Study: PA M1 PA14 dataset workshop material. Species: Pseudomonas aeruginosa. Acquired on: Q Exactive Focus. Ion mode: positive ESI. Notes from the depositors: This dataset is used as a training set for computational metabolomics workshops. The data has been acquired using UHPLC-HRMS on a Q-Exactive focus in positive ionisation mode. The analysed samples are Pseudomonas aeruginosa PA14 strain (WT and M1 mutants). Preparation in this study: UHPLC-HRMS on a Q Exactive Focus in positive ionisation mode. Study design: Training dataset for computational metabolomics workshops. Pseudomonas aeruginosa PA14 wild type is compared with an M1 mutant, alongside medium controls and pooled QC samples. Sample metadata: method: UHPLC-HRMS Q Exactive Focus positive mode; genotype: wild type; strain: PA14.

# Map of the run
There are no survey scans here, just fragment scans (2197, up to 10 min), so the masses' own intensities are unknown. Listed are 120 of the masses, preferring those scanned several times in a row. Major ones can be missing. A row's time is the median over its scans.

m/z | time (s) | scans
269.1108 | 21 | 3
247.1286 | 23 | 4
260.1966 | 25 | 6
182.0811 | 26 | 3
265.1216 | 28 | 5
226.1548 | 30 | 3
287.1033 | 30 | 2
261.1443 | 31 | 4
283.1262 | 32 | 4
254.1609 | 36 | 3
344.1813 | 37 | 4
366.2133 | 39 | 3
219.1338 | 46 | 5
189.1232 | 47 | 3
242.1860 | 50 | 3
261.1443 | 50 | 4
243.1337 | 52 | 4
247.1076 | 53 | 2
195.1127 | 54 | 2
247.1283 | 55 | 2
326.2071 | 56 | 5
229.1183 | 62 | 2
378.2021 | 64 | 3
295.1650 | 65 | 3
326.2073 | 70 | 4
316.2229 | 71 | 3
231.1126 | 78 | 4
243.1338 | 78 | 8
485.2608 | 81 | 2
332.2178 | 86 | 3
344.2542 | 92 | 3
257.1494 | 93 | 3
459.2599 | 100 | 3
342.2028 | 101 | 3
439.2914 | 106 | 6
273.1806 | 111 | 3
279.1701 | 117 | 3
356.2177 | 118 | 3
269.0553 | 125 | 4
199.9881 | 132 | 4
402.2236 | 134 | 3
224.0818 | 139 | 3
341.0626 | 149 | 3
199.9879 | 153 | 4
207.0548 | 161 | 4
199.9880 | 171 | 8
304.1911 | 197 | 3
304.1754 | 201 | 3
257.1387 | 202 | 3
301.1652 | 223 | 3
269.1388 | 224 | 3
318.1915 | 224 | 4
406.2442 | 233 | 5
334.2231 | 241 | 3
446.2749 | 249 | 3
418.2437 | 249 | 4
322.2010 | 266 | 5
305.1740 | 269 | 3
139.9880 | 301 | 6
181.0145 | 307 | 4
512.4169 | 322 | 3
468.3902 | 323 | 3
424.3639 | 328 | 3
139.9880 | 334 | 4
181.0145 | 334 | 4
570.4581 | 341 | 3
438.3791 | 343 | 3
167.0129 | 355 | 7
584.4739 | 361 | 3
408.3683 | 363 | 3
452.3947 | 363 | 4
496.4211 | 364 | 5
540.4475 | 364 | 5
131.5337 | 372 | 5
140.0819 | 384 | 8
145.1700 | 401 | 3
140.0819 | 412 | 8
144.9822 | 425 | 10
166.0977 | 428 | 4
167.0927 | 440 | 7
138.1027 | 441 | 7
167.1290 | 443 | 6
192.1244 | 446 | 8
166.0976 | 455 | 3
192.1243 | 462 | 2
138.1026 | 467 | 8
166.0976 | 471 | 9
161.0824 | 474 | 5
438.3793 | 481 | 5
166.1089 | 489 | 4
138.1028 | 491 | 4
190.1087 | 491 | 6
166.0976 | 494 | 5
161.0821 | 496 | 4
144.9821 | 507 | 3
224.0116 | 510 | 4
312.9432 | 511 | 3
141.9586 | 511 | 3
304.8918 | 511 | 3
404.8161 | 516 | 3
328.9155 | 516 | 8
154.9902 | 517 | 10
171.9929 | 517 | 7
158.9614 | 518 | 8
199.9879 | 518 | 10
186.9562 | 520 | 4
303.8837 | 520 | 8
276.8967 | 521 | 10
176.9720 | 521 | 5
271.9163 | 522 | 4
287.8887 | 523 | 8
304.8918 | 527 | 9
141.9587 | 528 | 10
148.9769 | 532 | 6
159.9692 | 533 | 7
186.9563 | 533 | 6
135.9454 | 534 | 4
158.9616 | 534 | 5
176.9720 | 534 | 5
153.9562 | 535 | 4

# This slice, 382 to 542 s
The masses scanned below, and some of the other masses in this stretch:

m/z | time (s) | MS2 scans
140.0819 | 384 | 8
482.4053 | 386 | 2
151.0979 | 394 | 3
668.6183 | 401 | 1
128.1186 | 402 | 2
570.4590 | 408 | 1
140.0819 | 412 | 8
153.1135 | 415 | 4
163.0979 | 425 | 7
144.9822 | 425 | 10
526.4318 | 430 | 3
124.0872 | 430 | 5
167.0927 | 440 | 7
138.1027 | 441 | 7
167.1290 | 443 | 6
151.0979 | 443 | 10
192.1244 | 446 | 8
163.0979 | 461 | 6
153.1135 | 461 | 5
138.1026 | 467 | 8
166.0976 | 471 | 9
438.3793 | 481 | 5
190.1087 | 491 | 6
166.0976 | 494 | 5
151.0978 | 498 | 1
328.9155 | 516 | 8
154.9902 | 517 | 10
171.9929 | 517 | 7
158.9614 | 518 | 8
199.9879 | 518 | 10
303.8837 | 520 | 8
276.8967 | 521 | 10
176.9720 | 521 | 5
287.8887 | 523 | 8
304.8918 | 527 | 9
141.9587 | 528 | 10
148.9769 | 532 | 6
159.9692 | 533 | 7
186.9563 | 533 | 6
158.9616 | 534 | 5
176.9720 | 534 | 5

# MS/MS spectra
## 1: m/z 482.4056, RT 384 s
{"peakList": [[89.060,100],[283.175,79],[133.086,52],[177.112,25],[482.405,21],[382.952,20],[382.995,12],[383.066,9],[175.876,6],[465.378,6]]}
C25H56NO7+; most likely C25H52O7 as [M+NH4]+. No structure assigned. Likely class: Organooxygen compounds.
Structure candidates for C25H52O7 [M+NH4]+, most likely first:
- CCCCCCCCCCCCCOCCOCCOCCOCCOCCOCCO (0.28)
- CCCCCCCCCCCC(C)OCCOCCOCCOCCOCCOCCO (in silico) (0.06)
- none of these (0.66)

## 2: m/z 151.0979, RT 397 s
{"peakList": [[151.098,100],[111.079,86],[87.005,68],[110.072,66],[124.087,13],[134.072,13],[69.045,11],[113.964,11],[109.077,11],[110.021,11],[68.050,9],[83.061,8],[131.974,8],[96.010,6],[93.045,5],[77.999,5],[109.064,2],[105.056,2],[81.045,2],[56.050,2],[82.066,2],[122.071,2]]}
Losses from the precursor: NH3 to 134.072, HCN to 124.087. Best ion formula, uncertain: C7H11N4+.

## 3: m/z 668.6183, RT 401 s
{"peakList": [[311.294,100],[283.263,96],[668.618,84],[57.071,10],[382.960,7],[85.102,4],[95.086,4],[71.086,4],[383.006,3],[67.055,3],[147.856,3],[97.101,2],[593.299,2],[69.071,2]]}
Assigned ions: 311.294 C20H39O2+, 283.263 C18H35O2+. Best ion formula, uncertain: C41H82NO5+.

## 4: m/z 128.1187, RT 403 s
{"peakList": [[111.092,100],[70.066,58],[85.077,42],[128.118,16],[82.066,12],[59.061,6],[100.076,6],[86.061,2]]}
C6H14N3+; most likely C6H13N3 as [M+H]+. No structure assigned.
Structure candidates for C6H13N3 [M+H]+, most likely first:
- 2-(2-methyl-4,5-dihydroimidazol-1-yl)ethanamine, CC1=NCCN1CCN (0.23)
- (2-methyl-1,4,5,6-tetrahydropyrimidin-6-yl)methanamine, CC1=NCCC(CN)N1 (0.06)
- 2,6-dimethyl-1,4,5,6-tetrahydropyrimidin-4-amine, CC1=NC(N)CC(C)N1 (0.04)
- none of these (0.67)

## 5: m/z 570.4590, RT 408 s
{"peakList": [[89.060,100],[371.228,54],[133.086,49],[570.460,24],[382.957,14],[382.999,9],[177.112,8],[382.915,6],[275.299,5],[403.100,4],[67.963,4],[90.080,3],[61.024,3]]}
C29H64NO9+; most likely C29H60O9 as [M+NH4]+. No structure assigned. Likely class: Organooxygen compounds.
Structure candidates for C29H60O9 [M+NH4]+, most likely first:
- CCCCCCCCCCCC(C)OCCOCCOCCOCCOCCOCCOCCOCCO (0.26)
- CCCCCCCCCCCCCOCCOCCOCCOCCOCCOCCOCCOCCO (0.14)
- CCCCCCCCCCC(CC)OCCOCCOCCOCCOCCOCCOCCOCCO (in silico) (0.04)
- CCCCCCC(CCCCCC)OCCOCCOCCOCCOCCOCCOCCOCCO (in silico) (0.03)
- none of these (0.53)

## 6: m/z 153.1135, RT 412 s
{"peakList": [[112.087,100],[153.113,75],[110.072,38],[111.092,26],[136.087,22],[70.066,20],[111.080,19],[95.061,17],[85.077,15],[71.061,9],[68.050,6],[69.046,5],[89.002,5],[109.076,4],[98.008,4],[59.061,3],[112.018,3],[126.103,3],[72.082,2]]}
Composition C7H13N4+; not identified further.

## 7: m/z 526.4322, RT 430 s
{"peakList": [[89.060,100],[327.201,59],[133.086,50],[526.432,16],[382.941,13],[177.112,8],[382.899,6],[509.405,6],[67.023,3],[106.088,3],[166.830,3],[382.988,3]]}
Assigned ions: 509.405 C27H57O8+, 327.201 C14H31O8+. C27H60NO8+; most likely C27H56O8 as [M+NH4]+. No structure assigned. Likely class: Organooxygen compounds.
Structure candidates for C27H56O8 [M+NH4]+, most likely first:
- CCCCCCCCCCCCCOCCOCCOCCOCCOCCOCCOCCO (0.19)
- CCCCCCCCCCCC(C)OCCOCCOCCOCCOCCOCCOCCO (in silico) (0.10)
- none of these (0.71)

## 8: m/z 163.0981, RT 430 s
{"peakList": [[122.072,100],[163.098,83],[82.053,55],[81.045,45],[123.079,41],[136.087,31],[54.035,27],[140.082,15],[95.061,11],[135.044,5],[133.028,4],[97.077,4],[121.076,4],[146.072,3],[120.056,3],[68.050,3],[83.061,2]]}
Composition C8H11N4+; not identified further.

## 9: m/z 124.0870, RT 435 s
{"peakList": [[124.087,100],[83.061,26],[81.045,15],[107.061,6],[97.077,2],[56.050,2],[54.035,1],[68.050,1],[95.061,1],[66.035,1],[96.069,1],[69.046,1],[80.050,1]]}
Composition C6H10N3+; not identified further.

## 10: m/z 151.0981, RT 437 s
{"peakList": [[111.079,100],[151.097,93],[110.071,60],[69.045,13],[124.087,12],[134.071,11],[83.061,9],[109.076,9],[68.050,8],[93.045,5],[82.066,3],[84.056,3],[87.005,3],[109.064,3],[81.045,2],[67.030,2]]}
Fragments: 124.087 C6H10N3+, 110.071 C5H8N3+, 69.045 C3H5N2+. Composition C7H11N4+; not identified further.

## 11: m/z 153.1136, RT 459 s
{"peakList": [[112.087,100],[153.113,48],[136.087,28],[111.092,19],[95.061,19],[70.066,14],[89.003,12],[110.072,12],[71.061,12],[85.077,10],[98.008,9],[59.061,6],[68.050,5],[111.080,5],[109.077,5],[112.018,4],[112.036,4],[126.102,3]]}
Composition C7H13N4+; not identified further.

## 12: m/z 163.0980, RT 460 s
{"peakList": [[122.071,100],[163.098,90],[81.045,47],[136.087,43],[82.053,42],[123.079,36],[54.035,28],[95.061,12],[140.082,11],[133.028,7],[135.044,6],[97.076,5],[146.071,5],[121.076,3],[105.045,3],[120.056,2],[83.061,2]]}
Fragments: 136.087 C7H10N3+, 122.071 C6H8N3+, 81.045 C4H5N2+. Composition C8H11N4+; not identified further.

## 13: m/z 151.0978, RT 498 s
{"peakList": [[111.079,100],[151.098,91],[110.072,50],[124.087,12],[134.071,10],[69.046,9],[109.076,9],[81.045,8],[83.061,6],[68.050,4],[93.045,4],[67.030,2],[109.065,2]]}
Composition C7H11N4+; not identified further.

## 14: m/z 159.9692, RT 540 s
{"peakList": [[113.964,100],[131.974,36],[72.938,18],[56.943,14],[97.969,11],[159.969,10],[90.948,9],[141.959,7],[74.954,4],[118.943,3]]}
Reads as inorganic or metal-containing ion.

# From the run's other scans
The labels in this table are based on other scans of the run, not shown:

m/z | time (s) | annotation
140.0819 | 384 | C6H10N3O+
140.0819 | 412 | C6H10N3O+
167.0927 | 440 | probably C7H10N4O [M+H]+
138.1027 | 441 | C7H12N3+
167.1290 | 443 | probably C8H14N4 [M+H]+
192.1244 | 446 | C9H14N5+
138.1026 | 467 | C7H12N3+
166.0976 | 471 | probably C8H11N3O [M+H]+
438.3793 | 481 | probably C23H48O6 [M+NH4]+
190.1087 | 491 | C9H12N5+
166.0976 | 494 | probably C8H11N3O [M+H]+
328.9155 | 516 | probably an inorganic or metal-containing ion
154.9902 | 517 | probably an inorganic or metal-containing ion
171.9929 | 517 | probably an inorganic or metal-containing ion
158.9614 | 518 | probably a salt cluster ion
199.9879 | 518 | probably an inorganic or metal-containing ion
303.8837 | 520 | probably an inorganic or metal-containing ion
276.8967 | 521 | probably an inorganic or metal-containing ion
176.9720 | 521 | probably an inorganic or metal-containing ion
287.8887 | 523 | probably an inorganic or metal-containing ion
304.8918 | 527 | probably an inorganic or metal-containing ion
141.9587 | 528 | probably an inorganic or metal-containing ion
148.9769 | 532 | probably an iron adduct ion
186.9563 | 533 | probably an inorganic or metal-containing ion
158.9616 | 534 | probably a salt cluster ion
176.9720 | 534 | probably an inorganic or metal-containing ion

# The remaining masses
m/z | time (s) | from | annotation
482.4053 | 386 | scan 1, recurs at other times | probably C25H52O7 [M+NH4]+ (perhaps background, or a peak's tail)
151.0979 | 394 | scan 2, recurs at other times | tentatively C7H11N4+ (perhaps background, or a peak's tail)
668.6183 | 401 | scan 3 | tentatively C41H82NO5+
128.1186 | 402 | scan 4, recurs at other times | probably C6H13N3 [M+H]+ (perhaps background, or a peak's tail)
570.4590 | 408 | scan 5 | probably C29H60O9 [M+NH4]+
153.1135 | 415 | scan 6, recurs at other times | C7H13N4+ (perhaps background, or a peak's tail)
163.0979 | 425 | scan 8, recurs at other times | C8H11N4+ (perhaps background, or a peak's tail)
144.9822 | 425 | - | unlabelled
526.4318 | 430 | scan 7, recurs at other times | probably C27H56O8 [M+NH4]+ (perhaps background, or a peak's tail)
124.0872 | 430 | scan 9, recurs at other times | C6H10N3+ (perhaps background, or a peak's tail)
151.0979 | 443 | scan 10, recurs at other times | C7H11N4+ (perhaps background, or a peak's tail)
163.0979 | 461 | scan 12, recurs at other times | C8H11N4+ (perhaps background, or a peak's tail)
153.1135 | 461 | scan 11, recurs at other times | C7H13N4+ (perhaps background, or a peak's tail)
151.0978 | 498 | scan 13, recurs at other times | C7H11N4+ (perhaps background, or a peak's tail)
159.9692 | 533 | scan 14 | probably an inorganic or metal-containing ion